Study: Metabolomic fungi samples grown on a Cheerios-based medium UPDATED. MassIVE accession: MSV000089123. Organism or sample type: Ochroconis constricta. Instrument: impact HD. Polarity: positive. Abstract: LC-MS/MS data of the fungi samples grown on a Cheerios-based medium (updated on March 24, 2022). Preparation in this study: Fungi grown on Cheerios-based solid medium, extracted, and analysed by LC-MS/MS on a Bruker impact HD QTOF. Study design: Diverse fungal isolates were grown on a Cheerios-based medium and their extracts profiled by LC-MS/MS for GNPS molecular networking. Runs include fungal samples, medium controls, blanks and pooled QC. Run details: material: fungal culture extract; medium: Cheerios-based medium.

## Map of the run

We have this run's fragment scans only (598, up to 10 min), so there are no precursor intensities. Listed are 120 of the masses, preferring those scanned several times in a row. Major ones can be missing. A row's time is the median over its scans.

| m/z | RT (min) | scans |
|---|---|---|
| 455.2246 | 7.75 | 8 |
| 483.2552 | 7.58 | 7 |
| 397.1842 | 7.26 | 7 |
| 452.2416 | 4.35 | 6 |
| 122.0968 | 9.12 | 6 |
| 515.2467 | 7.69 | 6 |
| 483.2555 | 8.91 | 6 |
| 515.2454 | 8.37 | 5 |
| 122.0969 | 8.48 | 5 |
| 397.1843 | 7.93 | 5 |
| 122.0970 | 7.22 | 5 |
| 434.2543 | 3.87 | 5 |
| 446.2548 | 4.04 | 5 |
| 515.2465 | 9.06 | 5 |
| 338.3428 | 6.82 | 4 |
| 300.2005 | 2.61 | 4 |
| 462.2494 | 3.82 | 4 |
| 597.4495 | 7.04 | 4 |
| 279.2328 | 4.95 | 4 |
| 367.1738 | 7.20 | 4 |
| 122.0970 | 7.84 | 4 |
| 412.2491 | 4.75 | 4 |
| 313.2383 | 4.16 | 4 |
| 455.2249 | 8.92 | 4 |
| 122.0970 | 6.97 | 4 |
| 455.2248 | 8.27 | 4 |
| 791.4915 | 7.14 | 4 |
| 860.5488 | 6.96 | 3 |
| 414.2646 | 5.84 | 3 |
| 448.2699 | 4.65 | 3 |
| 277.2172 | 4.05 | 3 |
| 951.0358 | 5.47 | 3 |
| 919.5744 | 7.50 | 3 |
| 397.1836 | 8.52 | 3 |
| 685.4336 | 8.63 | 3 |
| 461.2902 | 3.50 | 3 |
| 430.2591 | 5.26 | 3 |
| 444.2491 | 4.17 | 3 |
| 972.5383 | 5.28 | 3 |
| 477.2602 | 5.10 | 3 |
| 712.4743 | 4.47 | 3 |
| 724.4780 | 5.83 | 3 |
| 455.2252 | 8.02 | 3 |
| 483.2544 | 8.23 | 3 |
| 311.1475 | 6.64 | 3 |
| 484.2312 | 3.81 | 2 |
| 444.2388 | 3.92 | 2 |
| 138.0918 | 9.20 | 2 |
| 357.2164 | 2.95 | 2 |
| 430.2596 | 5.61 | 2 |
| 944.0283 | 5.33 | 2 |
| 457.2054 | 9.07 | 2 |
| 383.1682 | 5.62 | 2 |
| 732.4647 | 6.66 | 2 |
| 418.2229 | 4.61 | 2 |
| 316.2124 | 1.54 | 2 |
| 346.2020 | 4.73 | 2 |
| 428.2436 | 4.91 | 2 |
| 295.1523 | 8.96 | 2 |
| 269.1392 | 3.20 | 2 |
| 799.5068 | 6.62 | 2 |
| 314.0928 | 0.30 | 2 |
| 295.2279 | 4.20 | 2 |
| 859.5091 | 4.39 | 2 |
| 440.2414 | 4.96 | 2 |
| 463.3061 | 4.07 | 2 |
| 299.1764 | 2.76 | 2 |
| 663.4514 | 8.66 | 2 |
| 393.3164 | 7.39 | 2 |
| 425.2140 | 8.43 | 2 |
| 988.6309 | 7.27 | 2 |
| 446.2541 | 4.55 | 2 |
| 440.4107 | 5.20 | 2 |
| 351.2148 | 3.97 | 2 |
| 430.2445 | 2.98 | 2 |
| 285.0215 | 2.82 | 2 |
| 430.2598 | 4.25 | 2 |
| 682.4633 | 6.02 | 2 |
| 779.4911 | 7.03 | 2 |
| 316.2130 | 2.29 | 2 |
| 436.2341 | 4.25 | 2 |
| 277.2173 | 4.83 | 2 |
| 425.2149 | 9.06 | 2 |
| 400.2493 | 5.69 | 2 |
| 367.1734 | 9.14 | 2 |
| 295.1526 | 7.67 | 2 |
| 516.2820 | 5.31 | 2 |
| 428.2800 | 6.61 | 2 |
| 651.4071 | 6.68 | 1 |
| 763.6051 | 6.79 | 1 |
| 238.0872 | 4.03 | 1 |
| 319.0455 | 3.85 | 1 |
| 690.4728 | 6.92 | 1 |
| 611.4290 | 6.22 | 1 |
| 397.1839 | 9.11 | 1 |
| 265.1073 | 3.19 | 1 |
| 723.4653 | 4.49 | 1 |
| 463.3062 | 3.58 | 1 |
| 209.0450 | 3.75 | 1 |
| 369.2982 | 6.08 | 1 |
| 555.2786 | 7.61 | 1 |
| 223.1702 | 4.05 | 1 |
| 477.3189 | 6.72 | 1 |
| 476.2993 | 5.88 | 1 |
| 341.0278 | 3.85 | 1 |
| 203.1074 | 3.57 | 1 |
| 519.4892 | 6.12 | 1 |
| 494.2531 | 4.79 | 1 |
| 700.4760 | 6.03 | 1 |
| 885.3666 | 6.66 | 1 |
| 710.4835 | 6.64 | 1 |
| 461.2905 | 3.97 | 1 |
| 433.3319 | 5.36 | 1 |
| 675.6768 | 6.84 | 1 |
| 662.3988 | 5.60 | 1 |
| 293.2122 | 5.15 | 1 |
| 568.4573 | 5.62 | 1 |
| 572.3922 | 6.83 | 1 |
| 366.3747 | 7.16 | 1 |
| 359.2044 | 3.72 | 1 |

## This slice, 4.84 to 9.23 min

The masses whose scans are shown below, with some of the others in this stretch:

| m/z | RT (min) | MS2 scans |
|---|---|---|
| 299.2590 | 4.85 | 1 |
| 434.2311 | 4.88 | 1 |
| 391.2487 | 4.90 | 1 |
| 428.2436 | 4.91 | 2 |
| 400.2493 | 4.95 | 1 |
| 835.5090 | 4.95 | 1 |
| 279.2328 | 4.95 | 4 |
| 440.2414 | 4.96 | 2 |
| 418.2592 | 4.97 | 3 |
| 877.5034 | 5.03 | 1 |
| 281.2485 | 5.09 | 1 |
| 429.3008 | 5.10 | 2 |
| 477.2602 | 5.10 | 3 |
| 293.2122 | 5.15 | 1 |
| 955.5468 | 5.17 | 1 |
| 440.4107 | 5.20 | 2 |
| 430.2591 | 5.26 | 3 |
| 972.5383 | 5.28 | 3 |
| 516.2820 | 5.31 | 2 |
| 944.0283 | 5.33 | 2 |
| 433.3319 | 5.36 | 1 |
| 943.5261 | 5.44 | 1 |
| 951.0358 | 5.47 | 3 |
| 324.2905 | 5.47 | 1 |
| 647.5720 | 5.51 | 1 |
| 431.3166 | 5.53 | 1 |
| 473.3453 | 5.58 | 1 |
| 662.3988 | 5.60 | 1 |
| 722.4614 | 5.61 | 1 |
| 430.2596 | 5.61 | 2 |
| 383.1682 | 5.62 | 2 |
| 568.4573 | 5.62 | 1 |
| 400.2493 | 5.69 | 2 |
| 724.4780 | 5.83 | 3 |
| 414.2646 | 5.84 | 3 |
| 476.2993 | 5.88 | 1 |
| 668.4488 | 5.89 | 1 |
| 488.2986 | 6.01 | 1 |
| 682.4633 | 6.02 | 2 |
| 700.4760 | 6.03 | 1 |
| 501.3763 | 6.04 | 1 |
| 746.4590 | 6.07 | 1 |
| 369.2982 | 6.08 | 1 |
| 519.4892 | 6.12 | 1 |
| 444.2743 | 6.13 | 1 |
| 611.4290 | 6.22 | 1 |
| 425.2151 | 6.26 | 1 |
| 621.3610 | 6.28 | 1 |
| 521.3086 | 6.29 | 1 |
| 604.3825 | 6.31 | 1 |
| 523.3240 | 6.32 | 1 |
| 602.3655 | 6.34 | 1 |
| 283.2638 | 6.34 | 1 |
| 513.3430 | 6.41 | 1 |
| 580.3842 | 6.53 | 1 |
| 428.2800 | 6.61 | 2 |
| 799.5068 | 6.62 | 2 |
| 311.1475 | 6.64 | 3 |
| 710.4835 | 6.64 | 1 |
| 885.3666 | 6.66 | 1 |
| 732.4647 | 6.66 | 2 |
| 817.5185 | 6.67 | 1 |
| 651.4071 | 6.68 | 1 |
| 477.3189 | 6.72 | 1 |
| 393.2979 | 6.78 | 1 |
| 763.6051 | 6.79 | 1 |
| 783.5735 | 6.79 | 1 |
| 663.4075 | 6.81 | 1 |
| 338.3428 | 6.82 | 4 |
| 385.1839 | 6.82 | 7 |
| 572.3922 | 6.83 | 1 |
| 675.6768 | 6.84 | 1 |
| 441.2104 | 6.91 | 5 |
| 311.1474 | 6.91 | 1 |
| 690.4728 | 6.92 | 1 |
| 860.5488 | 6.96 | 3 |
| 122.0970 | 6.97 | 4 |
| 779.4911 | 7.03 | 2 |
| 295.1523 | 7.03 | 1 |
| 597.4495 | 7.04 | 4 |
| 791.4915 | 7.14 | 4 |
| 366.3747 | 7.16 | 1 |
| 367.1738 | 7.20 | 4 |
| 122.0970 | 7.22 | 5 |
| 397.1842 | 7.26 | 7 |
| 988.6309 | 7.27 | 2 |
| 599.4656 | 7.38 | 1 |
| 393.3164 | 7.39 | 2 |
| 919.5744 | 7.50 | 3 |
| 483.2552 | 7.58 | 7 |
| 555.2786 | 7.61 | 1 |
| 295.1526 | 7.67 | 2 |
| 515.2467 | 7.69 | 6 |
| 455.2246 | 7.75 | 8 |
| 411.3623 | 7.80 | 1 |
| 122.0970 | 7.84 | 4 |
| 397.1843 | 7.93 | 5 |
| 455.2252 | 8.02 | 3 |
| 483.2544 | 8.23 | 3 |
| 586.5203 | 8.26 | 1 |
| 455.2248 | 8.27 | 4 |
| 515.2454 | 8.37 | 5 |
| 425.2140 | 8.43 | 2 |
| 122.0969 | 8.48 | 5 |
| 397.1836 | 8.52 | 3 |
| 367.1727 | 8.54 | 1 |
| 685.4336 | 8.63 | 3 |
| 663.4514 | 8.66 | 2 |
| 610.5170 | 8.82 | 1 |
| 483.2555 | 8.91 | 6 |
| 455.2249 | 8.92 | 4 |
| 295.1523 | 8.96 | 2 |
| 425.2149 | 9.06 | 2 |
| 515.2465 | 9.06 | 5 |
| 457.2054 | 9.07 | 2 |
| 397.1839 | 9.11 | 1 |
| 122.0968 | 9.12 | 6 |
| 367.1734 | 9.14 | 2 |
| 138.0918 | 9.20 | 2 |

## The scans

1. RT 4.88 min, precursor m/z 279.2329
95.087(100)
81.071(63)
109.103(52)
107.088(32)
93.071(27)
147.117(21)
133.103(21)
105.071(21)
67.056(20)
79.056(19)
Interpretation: Probably FA 18:3, C18H30O2, as [M+H]+. (p = 0.80).
Peak assignments:
  81.071: C6H9+
  93.071: C7H9+
  95.087: C7H11+
  105.071: C8H9+
  109.103: C8H13+
  133.103: C10H13+
  147.117: C11H15+

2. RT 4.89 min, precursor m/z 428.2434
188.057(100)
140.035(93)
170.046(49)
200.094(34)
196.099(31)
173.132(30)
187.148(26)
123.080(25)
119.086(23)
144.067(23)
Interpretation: By mass alone: 140.035 C6H6NO3+, 119.086 C9H11+. Formula: undetermined. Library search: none.

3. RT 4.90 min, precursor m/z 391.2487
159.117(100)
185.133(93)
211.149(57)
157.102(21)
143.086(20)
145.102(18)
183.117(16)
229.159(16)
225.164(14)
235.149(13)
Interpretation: [M+H]+, C23H34O5, C12=CCCC(OC(=O)C(C)CC)C1C(CCC1CC(O)CC(=O)O1)C(C)C=C2, Mevastatin [level 2].
Peak assignments:
  143.086: C11H11+
  145.102: C11H13+
  157.102: C12H13+
  159.117: C12H15+
  183.117: C14H15+
  185.133: C14H17+
  211.149: C16H19+
  229.159: C16H21O+

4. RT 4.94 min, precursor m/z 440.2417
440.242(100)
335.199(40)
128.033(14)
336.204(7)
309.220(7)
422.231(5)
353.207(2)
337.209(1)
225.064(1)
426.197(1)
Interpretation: Ion C24H35NNaO5+, likely [M+Na]+ of C24H35NO5; structure open. (p = 0.91).
Peak assignments:
  128.033: C3H7NNaO3+
  309.220: C20H30NaO+
  335.199: C21H28NaO2+
  440.242: C24H35NNaO5+ (precursor)

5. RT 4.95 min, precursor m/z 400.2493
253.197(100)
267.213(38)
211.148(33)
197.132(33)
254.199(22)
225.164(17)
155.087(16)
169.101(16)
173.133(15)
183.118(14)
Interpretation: By mass alone: 173.133 C13H17+, 155.087 C12H11+. Formula: undetermined. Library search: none.

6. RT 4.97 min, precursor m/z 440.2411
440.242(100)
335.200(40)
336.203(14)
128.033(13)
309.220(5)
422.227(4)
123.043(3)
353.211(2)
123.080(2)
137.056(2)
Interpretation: Ion C24H35NNaO5+, likely [M+Na]+ of C24H35NO5; structure open. (p = 0.88).
Peak assignments:
  123.080: C8H11O+
  128.033: C3H7NNaO3+
  309.220: C20H30NaO+
  335.200: C21H28NaO2+
  353.211: C21H30NaO3+ (C3H5NO2 lost)
  440.242: C24H35NNaO5+ (precursor)

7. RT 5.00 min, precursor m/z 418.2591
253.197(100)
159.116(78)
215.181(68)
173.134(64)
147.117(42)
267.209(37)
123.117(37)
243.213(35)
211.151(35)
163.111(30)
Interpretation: Comes out with scan 4, and the two masses fit one molecule, C24H35NO5, as [M+Na]+ there and [M+H]+ here. Going by this scan only: Losses from the precursor: C8H13NO5 to 215.181. By mass alone: 173.134 C13H17+, 123.117 C9H15+. Formula: undetermined. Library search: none.

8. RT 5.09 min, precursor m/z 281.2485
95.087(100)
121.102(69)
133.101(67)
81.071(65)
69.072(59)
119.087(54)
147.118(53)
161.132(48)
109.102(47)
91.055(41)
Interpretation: Composition C18H33O2+; not identified further. (p = 1.00).
Peak assignments:
  81.071: C6H9+
  91.055: C7H7+
  95.087: C7H11+
  109.102: C8H13+
  119.087: C9H11+
  121.102: C9H13+
  133.101: C10H13+
  147.118: C11H15+

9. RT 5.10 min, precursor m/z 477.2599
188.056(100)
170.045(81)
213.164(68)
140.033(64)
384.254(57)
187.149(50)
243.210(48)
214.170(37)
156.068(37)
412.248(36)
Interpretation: Formula: undetermined. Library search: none.

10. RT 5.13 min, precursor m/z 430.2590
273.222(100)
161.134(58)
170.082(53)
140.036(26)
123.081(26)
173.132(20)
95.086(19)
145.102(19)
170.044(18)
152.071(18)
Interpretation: Ion C25H36NO5+, likely [M+H]+ of C25H35NO5; structure open. A better scan would help confirm this. (p = 0.79).
Chance of each structure for C25H35NO5 [M+H]+:
  CC1=CC2CC(C)CCC2C2(C)C(=C3C(=O)C(CO)N(C)C3=O)OC(C=CC(C)O)C12: 10%
  something else: 90%
Peak assignments:
  95.086: C7H11+
  123.081: C8H11O+
  145.102: C11H13+
  152.071: C8H10NO2+
  161.134: C12H17+
  170.082: C8H12NO3+
  273.222: C19H29O+

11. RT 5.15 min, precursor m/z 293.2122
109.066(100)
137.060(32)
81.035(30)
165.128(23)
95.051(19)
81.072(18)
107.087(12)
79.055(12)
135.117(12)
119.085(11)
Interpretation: Composition C18H29O3+; not identified further. (p = 0.99).
Peak assignments:
  79.055: C6H7+
  107.087: C8H11+
  109.066: C7H9O+
  119.085: C9H11+
  135.117: C10H15+
  165.128: C11H17O+

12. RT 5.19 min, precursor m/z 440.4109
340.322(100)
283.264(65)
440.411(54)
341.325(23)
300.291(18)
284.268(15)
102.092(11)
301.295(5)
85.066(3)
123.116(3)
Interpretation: Ion C27H54NO3+, likely [M+H]+ of C27H53NO3; structure open. (p = 0.94).
Chance of each structure for C27H53NO3 [M+H]+:
  CCCCCCCCCCCCCCCC(=O)OCCN1C(C)(C)CC(O)CC1(C)C (in silico): 20%
  something else: 80%
Peak assignments:
  102.092: C5H12NO+
  283.264: C18H35O2+
  300.291: C18H38NO2+
  340.322: C21H42NO2+
  440.411: C27H54NO3+ (precursor)

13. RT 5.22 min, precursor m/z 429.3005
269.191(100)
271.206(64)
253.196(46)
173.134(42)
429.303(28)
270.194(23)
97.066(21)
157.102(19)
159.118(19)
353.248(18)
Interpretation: Composition C27H41O4+; not identified further. (p = 0.98).
Peak assignments:
  97.066: C6H9O+
  157.102: C12H13+
  159.118: C12H15+
  173.134: C13H17+
  253.196: C19H25+
  269.191: C19H25O+
  271.206: C19H27O+
  429.303: C27H41O4+ (precursor)

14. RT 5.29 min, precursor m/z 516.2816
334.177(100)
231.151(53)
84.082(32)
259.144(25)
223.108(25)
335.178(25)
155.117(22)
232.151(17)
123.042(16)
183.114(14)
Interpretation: Ion C26H38N5O6+, likely [M+H]+ of C26H37N5O6; structure open. (p = 0.88).
Peak assignments:
  84.082: C5H10N+
  183.114: C9H15N2O2+
  223.108: C11H15N2O3+
  231.151: C14H19N2O+
  259.144: C13H17N5O+•
  334.177: C17H24N3O4+

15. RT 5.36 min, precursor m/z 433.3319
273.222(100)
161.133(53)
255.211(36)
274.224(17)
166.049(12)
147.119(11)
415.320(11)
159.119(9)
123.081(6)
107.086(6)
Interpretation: Composition C27H45O4+; not identified further. A better scan would help confirm this. (p = 0.93).
Chance of each structure for C27H44O4 [M+H]+:
  CC1COC(C2(O)OC3CC4C5CCC6CC(O)CCC6(C)C5CCC4(C)C3C2C)C1: 11%
  Barbourgenin, CC1C2C(CC3C4CCC5CC(O)CCC5(C)C4CCC32C)OC12CCC(CO)CO2: 9%
  CC1COC2(OC3CC4C5CCC6CC(O)CCC6(C)C5CCC4(C)C3C2C)C(O)C1: 5%
  CC1COC2(OC3CC4C5CCC6CC(O)CCC6(C)C5CCC4(C)C3C2C)C1CO: 4%
  something else: 71%
Peak assignments:
  107.086: C8H11+
  123.081: C8H11O+
  161.133: C12H17+
  273.222: C19H29O+

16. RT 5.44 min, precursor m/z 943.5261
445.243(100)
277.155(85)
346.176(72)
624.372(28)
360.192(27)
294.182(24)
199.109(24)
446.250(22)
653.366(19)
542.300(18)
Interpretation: Formula: undetermined. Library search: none.

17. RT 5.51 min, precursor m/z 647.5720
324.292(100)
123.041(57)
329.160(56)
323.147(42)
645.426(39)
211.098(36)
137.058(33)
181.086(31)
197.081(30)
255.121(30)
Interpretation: The ion at 324.292 would be the monomer if this is a proton-bound dimer. Formula: undetermined. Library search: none.

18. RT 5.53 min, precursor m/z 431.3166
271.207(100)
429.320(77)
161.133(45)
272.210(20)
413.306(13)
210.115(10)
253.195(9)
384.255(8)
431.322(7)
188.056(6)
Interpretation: Ion C27H43O4+, likely [M+H]+ of C27H42O4; structure open. (p = 0.94).
Chance of each structure for C27H42O4 [M+H]+:
  CC1C2C(CC3C4CCC5CC(O)CCC5(C)C4C=CC32C)OC12CCC(C)(O)CO2: 7%
  1beta-Hydroxycrabbogenin, C=C1CCC2(OC1)OC1CC3C4CCC5CC(O)CC(O)C5(C)C4CCC3(C)C1C2C: 6%
  something else: 87%
Peak assignments:
  161.133: C12H17+
  271.207: C19H27O+
  413.306: C27H41O3+ (H2O lost)

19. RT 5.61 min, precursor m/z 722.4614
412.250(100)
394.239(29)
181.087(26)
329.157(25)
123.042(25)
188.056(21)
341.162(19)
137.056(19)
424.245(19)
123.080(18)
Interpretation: Candidate ion formulas, none certain: C38H64N3O10+ 0.16. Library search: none.

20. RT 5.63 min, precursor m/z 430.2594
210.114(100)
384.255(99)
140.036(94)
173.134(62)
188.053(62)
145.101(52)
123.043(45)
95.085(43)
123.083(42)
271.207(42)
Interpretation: Ion C25H36NO5+, likely [M+H]+ of C25H35NO5; structure open. A better scan would help confirm this. (p = 0.91).
Peak assignments:
  95.085: C7H11+
  140.036: C6H6NO3+
  173.134: C13H17+
  210.114: C11H16NO3+
  271.207: C19H27O+
  384.255: C24H34NO3+ (CH2O2 lost)

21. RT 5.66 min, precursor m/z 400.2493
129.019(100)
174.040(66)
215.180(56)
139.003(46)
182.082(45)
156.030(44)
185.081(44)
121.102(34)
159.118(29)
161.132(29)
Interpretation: Ion C24H34NO4+, likely [M+H]+ of C24H33NO4; structure open. (p = 0.94).
Chance of each structure for C24H33NO4 [M+H]+:
  Beauversetin, CC=CC=CC1C(C)=CC2CC(C)CCC2C1(C)C(O)=C1C(=O)NC(CO)C1=O: 20%
  Altersetin, CC=CC=CC1C=CC2CC(C)CCC2C1(C)C(=O)C1=C(O)C(C(C)O)NC1=O: 9%
  something else: 71%
Peak assignments:
  121.102: C9H13+
  129.019: C5H5O4+
  156.030: C6H6NO4+
  159.118: C12H15+
  182.082: C9H12NO3+
  185.081: C9H13O4+
  215.180: C16H23+

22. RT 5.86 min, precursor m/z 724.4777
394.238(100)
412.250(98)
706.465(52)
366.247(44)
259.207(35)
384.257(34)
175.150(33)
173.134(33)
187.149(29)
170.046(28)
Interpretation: By mass alone: 173.134 C13H17+. Formula: undetermined. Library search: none.

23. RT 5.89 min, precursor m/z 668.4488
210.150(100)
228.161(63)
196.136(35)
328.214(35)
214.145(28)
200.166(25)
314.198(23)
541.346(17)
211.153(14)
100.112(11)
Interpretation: Tentatively CCC(C)C1C(=O)OC(C(C)C)C(=O)N(C)C(CC(C)C)C(=O)OC(C(C)C)C(=O)N(C)C(C(C)C)C(=O)OC(C(C)C)C(=O)N1C or a related isomer (C35H61N3O9, [M+H]+). (p = 0.52).
Peak assignments:
  100.112: C6H14N+
  200.166: C11H22NO2+
  210.150: C12H20NO2+
  214.145: C11H20NO3+
  228.161: C12H22NO3+
  314.198: C16H28NO5+
  328.214: C17H30NO5+

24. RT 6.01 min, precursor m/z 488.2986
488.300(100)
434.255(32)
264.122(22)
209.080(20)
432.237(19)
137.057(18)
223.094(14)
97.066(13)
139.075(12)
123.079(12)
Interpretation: Ion formula probably C26H43NNaO6+. A better scan would help confirm this. (p = 0.79).
Peak assignments:
  97.066: C6H9O+
  123.079: C6H12NaO+
  139.075: C6H12NaO2+
  264.122: C12H19NNaO4+
  432.237: C22H35NNaO6+ (C4H8 lost)
  488.300: C26H43NNaO6+ (precursor)

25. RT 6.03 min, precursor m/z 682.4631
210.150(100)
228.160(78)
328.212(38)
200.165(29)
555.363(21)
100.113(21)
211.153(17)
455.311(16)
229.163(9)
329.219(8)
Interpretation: Neutral formula C36H63N3O9 ([M+H]+); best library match Enniatin A, SMILES C(C)(CC)C1C(=O)OC(C(C)C)C(=O)N(C)C(C(C)CC)C(=O)OC(C(C)C)C(=O)N(C)C(C(C)CC)C(=O)OC(C(C)C)C(=O)N1C. Stereochemistry is not determined.
Peak assignments:
  100.113: C6H14N+
  200.165: C11H22NO2+
  210.150: C12H20NO2+
  228.160: C12H22NO3+

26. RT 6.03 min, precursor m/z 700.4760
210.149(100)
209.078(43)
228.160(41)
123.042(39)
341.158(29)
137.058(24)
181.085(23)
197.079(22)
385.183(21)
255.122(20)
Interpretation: Composition C36H66N3O10+; not identified further. (p = 0.92). Likely class: Peptidomimetics. A better scan would help confirm this.
Peak assignments:
  181.085: C8H11N3O2+•
  210.149: C12H20NO2+
  255.122: C11H17N3O4+•
  341.158: C12H25N2O9+

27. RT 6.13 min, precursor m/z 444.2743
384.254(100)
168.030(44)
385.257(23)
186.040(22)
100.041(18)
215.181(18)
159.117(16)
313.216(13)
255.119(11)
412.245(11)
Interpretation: Losses from the precursor: C2H4O2 to 384.254. Formula: undetermined. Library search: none.

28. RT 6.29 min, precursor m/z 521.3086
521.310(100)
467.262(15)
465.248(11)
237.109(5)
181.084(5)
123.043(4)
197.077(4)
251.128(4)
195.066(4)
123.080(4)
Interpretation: Ion formula probably C27H46NaO8+. A better scan would help confirm this. (p = 0.78).
Peak assignments:
  123.080: C8H11O+
  181.084: C8H14NaO3+
  195.066: C10H11O4+
  251.128: C14H19O4+
  465.248: C23H38NaO8+ (C4H8 lost)
  467.262: C23H40NaO8+ (C4H6 lost)
  521.310: C27H46NaO8+ (precursor)

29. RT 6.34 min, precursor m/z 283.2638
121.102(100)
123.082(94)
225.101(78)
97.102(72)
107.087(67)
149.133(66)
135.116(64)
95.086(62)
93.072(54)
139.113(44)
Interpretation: Composition C18H35O2+; not identified further.

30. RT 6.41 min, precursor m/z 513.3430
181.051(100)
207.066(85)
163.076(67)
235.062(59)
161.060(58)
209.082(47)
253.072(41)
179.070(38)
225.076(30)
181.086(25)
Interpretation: Ion C28H49O8+, likely [M+H]+ of C28H48O8; structure open. (p = 0.84).
Peak assignments:
  161.060: C10H9O2+
  163.076: C10H11O2+
  179.070: C10H11O3+
  181.051: C9H9O4+
  207.066: C11H11O4+
  235.062: C12H11O5+
  253.072: C12H13O6+

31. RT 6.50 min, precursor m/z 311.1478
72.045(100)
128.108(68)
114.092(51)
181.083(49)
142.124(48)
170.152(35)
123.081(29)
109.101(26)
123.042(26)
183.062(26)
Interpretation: Ion formula probably C14H24NaO6+. A better scan would help confirm this.

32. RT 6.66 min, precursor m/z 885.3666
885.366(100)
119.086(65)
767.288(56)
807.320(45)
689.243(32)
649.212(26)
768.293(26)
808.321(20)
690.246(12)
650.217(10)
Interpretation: Losses from the precursor: C6H6 to 807.320. By mass alone: 119.086 C9H11+. Formula: undetermined. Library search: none.

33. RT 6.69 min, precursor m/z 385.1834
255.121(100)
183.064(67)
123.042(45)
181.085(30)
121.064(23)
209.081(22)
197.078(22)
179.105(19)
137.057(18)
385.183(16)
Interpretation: Ion formula probably C17H30NaO8+. (p = 0.60).
Peak assignments:
  121.064: C6H10NaO+
  179.105: C9H16NaO2+
  181.085: C8H14NaO3+
  183.064: C7H12NaO4+
  255.121: C11H20NaO5+
  385.183: C17H30NaO8+ (precursor)

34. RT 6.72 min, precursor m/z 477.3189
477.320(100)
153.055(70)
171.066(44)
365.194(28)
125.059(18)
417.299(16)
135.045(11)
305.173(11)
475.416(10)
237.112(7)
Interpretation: Ion C26H46NaO6+, likely [M+Na]+ of C26H46O6; structure open. (p = 0.88).
Chance of each structure for C26H46O6 [M+Na]+:
  CCCCC(CC)COC(=O)C1CCC(OC(C)=O)CC1C(=O)OCC(CC)CCCC (in silico): 6%
  CCCCC(CC)COC(=O)C1CC(OC(C)=O)CC(C(=O)OCC(CC)CCCC)C1 (in silico): 4%
  something else: 90%
Peak assignments:
  125.059: C7H9O2+
  135.045: C8H7O2+
  153.055: C8H9O3+
  171.066: C8H11O4+
  237.112: C11H18NaO4+
  305.173: C16H26NaO4+
  365.194: C18H30NaO6+
  417.299: C24H42NaO4+ (C2H4O2 lost)
  477.320: C26H46NaO6+ (precursor)

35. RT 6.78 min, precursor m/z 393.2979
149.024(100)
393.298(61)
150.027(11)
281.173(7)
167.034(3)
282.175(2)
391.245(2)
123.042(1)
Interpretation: Ion C22H42NaO4+, likely [M+Na]+ of C22H42O4; structure open.

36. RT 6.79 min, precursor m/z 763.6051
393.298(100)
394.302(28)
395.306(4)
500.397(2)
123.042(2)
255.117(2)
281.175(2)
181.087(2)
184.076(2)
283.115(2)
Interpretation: Comes out with scan 35, and together they fit one molecule, C22H42O4, as [M+Na]+ there and [2M+Na]+ here. That would make the ion C44H84NaO8+.
Peak assignments:
  393.298: C22H42NaO4+

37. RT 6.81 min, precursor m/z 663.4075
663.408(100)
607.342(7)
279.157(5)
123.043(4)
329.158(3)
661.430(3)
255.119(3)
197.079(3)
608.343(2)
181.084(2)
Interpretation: Ion formula probably C35H60NaO10+. A better scan would help confirm this. (p = 0.66).
Peak assignments:
  181.084: C8H14NaO3+
  197.079: C8H14NaO4+
  255.119: C20H15+
  279.157: C14H24NaO4+
  329.158: C14H26NaO7+
  663.408: C35H60NaO10+ (precursor)

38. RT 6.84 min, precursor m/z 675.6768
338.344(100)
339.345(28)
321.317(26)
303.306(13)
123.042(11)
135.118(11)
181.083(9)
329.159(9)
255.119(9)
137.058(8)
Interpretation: Ion formula probably C44H87N2O2+. This ion alone may not settle the call. (p = 0.51).
Peak assignments:
  135.118: C10H15+
  303.306: C22H39+
  321.317: C22H41O+
  338.344: C22H44NO+

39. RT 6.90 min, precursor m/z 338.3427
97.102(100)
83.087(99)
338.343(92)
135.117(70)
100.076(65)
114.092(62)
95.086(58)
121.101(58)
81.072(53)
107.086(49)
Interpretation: Ion C22H44NO+, likely [M+H]+ of C22H43NO; structure open. (p = 0.94).
Peak assignments:
  83.087: C6H11+
  95.086: C7H11+
  97.102: C7H13+
  100.076: C5H10NO+
  107.086: C8H11+
  114.092: C6H12NO+
  121.101: C9H13+
  338.343: C22H44NO+ (precursor)

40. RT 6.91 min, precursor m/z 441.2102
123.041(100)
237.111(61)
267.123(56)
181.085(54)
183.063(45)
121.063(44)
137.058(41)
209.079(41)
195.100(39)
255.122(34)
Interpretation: Ion C20H34NaO9+, likely [M+Na]+ of C20H34O9; structure open. A better scan would help confirm this. (p = 0.81).
Peak assignments:
  121.063: C6H10NaO+
  181.085: C8H14NaO3+
  183.063: C7H12NaO4+
  195.100: C9H16NaO3+
  237.111: C11H18NaO4+
  255.122: C11H20NaO5+
  267.123: C14H19O5+

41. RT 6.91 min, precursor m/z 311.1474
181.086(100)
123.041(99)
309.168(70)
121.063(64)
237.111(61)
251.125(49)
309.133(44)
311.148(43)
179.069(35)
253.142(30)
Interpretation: Ion formula probably C14H24NaO6+. A better scan would help confirm this. (p = 0.81).
Peak assignments:
  121.063: C6H10NaO+
  179.069: C8H12NaO3+
  237.111: C11H18NaO4+ (C3H6O2 lost)
  253.142: C12H22NaO4+ (C2H2O2 lost)
  311.148: C14H24NaO6+ (precursor)

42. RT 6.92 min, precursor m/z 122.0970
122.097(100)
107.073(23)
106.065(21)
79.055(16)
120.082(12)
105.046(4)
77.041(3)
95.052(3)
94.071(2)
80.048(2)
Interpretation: Composition C8H12N+; not identified further. A better scan would help confirm this.

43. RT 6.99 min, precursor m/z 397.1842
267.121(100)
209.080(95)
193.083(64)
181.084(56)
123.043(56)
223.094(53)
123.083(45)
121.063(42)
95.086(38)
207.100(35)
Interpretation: Ion C18H30NaO8+, likely [M+Na]+ of C18H30O8; structure open. A better scan would help confirm this. (p = 0.84).
Peak assignments:
  95.086: C7H11+
  121.063: C6H10NaO+
  181.084: C8H14NaO3+
  207.100: C10H16NaO3+
  267.121: C12H20NaO5+

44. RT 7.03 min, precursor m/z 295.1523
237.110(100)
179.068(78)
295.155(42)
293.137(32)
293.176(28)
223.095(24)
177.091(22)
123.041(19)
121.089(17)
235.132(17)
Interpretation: Ion formula probably C14H24NaO5+. A better scan would help confirm this. (p = 0.77).
Chance of each structure for C14H24O5 [M+Na]+:
  1,2-bis[(4S)-2,2-dimethyl-1,3-dioxolan-4-yl]but-3-en-2-ol, C=CC(O)(CC1COC(C)(C)O1)C1COC(C)(C)O1: 12%
  something else: 88%
Peak assignments:
  179.068: C8H12NaO3+
  223.095: C10H16NaO4+ (C4H8O lost)
  235.132: C12H20NaO3+ (C2H4O2 lost)
  237.110: C11H18NaO4+ (C3H6O lost)
  295.155: C14H24NaO5+ (precursor)

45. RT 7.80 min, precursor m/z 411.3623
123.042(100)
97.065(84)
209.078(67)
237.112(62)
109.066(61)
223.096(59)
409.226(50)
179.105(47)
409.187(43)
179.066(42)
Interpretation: By mass alone: 109.066 C7H9O+, 97.065 C6H9O+. Formula: undetermined. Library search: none.

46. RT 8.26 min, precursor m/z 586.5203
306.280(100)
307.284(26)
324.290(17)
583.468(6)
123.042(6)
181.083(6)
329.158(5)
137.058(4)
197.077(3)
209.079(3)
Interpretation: Ion C38H68NO3+, likely [M+H]+ of C38H67NO3; structure open. A better scan would help confirm this. (p = 0.85).
Chance of each structure for C38H67NO3 [M+H]+:
  CCCCCC=CCC=CCCCCCCCC(=O)NCCOC(=O)CCCCCCCC=CCC=CCCCCC (in silico): 14%
  CCCCCC=CCC=CCCCCCCCC(=O)N(CCO)C(=O)CCCCCCCC=CCC=CCCCCC: 11%
  something else: 75%
Peak assignments:
  306.280: C20H36NO+

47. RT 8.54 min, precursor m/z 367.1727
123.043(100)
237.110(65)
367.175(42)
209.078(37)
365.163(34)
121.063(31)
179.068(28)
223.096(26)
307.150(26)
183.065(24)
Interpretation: Formula: undetermined. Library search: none.

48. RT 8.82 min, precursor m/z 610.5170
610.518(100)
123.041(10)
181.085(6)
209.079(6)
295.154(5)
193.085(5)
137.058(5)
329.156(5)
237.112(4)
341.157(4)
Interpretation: Ion formula probably C38H69NNaO3+. This ion alone may not settle the call.

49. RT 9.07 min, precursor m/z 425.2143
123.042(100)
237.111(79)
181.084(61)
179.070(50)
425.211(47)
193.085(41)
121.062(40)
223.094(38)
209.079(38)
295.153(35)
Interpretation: Ion C20H34NaO8+, likely [M+Na]+ of C20H34O8; structure open. (p = 0.89).
Peak assignments:
  121.062: C6H10NaO+
  181.084: C8H14NaO3+
  193.085: C9H14NaO3+
  237.111: C11H18NaO4+
  295.153: C14H24NaO5+

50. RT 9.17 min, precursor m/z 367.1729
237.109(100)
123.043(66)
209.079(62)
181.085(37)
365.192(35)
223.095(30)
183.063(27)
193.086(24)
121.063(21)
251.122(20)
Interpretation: Ion C17H28NaO7+, likely [M+Na]+ of C17H28O7; structure open. A better scan would help confirm this. (p = 0.71).
Peak assignments:
  121.063: C6H10NaO+
  181.085: C8H14NaO3+
  183.063: C7H12NaO4+
  193.086: C9H14NaO3+
  223.095: C10H16NaO4+

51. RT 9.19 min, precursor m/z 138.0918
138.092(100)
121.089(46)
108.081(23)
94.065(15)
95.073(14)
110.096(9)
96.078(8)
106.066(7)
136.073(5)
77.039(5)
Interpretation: Ion C8H12NO+, likely [M+H]+ of C8H11NO; structure open. (p = 0.91).
Peak assignments:
  77.039: C6H5+ (C2H7NO lost)
  94.065: C6H8N+ (C2H4O lost)
  106.066: C7H8N+ (CH4O lost)
  108.081: C7H10N+ (CH2O lost)
  121.089: C8H11N+•
  138.092: C8H12NO+ (precursor)

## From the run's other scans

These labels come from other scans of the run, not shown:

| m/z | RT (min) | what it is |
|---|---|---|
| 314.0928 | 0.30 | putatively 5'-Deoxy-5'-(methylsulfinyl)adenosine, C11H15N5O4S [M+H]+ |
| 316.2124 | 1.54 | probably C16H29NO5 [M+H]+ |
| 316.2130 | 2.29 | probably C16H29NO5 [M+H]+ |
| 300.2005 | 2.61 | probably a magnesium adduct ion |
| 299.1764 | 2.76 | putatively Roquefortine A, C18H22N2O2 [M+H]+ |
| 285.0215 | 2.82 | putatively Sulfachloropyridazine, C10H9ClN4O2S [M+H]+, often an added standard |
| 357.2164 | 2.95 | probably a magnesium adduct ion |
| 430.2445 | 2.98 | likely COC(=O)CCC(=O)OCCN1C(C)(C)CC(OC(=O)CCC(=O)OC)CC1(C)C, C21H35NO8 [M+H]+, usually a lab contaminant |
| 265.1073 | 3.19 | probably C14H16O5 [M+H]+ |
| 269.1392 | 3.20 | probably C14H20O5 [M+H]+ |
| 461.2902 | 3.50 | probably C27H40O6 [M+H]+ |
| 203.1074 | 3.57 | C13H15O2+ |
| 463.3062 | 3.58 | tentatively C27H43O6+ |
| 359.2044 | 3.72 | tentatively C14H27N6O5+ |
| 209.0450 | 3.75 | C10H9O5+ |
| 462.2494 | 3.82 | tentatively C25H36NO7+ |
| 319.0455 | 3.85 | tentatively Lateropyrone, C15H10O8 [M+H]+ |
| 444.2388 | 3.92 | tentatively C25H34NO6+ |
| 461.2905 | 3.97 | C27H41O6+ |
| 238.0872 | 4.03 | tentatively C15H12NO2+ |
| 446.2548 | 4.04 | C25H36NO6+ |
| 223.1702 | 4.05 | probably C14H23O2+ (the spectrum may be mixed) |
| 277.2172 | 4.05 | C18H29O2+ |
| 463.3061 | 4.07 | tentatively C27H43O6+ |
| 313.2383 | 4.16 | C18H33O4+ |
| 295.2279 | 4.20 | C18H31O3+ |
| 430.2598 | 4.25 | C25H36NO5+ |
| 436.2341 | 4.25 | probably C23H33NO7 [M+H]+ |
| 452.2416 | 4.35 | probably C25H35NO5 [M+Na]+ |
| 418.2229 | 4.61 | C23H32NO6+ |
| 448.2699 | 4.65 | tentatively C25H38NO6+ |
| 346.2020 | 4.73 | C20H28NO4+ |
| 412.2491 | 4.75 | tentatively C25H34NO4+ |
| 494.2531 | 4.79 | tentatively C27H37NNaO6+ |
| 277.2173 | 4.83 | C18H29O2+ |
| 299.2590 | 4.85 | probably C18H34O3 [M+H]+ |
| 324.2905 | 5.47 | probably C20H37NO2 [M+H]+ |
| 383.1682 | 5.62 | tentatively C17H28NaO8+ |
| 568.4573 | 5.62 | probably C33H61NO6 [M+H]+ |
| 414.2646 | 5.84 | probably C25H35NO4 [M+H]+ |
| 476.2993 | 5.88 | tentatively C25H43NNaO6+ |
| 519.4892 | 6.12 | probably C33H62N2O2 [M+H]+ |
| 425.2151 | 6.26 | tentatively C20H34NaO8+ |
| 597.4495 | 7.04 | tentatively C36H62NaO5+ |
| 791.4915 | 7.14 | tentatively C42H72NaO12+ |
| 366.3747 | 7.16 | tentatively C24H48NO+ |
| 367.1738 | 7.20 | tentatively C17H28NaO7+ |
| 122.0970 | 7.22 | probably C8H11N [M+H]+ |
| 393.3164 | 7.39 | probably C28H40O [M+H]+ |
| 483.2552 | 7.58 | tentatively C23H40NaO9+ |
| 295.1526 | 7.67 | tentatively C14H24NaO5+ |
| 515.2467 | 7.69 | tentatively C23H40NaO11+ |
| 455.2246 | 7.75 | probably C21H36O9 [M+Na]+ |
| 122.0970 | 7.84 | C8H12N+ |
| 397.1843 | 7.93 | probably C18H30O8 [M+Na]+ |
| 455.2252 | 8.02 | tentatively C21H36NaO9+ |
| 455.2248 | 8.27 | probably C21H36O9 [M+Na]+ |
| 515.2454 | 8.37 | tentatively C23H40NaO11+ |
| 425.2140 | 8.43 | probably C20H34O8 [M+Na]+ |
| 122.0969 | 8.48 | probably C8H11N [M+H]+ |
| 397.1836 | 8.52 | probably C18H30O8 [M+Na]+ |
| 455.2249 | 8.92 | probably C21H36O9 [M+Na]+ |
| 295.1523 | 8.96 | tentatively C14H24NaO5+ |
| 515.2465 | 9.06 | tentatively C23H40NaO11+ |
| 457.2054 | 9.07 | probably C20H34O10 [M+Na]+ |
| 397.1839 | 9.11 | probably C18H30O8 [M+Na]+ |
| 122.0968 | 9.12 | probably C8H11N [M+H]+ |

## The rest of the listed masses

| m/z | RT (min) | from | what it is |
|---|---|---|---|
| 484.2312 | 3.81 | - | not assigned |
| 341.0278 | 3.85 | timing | probably [M+Na]+ of the molecule that gives 319.0455 (tentatively Lateropyrone) |
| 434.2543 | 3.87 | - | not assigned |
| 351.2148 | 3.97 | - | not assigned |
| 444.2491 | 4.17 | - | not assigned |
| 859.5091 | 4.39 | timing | probably [2M+H]+ of the molecule that gives 452.2416 (C25H35NO5) |
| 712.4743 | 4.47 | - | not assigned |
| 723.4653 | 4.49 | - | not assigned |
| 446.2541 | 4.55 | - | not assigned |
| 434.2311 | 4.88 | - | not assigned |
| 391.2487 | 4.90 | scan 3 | putatively Mevastatin, C23H34O5 [M+H]+ |
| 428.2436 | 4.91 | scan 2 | not assigned |
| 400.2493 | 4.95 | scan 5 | not assigned |
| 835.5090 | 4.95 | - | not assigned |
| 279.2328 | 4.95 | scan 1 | likely FA 18:3, C18H30O2 [M+H]+ |
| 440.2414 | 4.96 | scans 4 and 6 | probably C24H35NO5 [M+Na]+ |
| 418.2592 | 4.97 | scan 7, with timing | probably [M+H]+ of the molecule that gives 440.2414 (C24H35NO5) |
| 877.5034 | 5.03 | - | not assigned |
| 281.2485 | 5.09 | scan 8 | C18H33O2+ |
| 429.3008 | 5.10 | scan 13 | C27H41O4+ |
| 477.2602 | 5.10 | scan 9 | not assigned |
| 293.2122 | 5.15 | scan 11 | C18H29O3+ |
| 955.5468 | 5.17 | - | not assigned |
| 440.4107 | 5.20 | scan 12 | probably C27H53NO3 [M+H]+ |
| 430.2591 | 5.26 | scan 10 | probably C25H35NO5 [M+H]+ |
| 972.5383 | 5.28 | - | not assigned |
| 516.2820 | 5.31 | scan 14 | probably C26H37N5O6 [M+H]+ |
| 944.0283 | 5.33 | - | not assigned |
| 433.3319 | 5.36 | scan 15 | probably C27H45O4+ |
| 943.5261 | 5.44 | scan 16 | not assigned |
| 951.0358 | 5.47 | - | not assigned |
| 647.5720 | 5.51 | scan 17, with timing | probably [2M+H]+ of the molecule that gives 324.2905 (C20H37NO2) |
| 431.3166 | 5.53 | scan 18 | probably C27H42O4 [M+H]+ |
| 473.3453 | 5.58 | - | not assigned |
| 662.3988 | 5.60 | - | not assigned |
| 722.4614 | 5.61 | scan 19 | not assigned |
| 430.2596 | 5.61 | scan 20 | probably C25H35NO5 [M+H]+ |
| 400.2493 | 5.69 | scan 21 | probably C24H33NO4 [M+H]+ |
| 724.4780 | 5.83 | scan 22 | not assigned |
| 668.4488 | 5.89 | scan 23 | tentatively CCC(C)C1C(=O)OC(C(C)C)C(=O)N(C)C(CC(C)C)C(=O)OC(C(C)C)C(=O)N(C)C(C(C)C)C(=O)OC(C(C)C)C(=O)N1C or an isomer, C35H61N3O9 [M+H]+ |
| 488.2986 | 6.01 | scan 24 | tentatively C26H43NNaO6+ |
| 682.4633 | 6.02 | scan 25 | putatively Enniatin A or an isomer, C36H63N3O9 [M+H]+ |
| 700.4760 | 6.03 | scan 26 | probably C36H66N3O10+ |
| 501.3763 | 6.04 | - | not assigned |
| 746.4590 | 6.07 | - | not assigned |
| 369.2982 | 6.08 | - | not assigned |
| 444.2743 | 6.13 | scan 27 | not assigned |
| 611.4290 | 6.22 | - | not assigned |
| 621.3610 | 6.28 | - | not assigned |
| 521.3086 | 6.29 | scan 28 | tentatively C27H46NaO8+ |
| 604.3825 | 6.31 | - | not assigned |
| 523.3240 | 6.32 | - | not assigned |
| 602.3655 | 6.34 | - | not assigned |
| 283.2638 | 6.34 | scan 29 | probably C18H35O2+ |
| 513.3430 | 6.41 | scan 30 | probably C28H48O8 [M+H]+ |
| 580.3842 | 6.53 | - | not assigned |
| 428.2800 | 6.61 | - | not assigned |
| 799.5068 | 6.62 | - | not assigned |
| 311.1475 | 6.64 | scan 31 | tentatively C14H24NaO6+ |
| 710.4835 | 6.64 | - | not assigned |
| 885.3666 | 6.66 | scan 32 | not assigned |
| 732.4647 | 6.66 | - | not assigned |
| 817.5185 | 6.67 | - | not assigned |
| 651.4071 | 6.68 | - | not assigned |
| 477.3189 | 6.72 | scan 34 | probably C26H46O6 [M+Na]+ |
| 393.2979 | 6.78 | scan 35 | probably C22H42O4 [M+Na]+ |
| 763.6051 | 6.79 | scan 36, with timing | probably [2M+Na]+ of the molecule that gives 393.2979 (C22H42O4) |
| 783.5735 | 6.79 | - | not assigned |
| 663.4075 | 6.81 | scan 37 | tentatively C35H60NaO10+ |
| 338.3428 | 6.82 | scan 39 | probably C22H43NO [M+H]+ |
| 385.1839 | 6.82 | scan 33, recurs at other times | tentatively C17H30NaO8+ (perhaps background, or a peak's tail) |
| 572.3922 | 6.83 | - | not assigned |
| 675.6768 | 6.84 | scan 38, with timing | probably [2M+H]+ of the molecule that gives 338.3428 (C22H43NO) |
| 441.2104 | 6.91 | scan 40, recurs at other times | probably C20H34O9 [M+Na]+ (perhaps background, or a peak's tail) |
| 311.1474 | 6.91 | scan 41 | tentatively C14H24NaO6+ |
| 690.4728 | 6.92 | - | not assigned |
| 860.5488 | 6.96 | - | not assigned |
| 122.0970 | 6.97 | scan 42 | probably C8H12N+ |
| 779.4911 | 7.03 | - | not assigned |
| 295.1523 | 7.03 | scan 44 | tentatively C14H24NaO5+ |
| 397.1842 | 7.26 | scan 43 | probably C18H30O8 [M+Na]+ |
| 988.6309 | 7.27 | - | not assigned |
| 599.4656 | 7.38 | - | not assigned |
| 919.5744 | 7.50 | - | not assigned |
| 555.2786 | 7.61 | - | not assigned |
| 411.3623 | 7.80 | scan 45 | not assigned |
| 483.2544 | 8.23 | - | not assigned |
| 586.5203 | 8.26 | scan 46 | probably C38H67NO3 [M+H]+ |
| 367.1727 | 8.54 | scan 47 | not assigned |
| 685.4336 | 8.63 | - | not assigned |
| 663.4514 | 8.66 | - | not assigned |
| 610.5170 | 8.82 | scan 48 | tentatively C38H69NNaO3+ |
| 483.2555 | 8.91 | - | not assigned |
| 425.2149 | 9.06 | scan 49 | probably C20H34O8 [M+Na]+ |
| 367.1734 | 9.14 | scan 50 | probably C17H28O7 [M+Na]+ |
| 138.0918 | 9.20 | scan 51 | probably C8H11NO [M+H]+ |

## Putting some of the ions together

- At 3.85 min, 2 masses probably come from one molecule, tentatively Lateropyrone (C15H10O8): 319.0455 [M+H]+ and 341.0278 [M+Na]+.
- At 4.35 min, 2 masses probably come from one molecule, C25H35NO5: 452.2416 [M+Na]+ and 859.5091 [2M+H]+.
- At 4.96 min, 2 masses probably come from one molecule, C24H35NO5: 440.2414 [M+Na]+ and 418.2592 [M+H]+.
- At 5.47 min, 2 masses probably come from one molecule, C20H37NO2: 324.2905 [M+H]+ and 647.5720 [2M+H]+.
- At 6.78 min, 2 masses probably come from one molecule, C22H42O4: 393.2979 [M+Na]+ and 763.6051 [2M+Na]+.
- At 6.82 min, 2 masses probably come from one molecule, C22H43NO: 338.3428 [M+H]+ and 675.6768 [2M+H]+.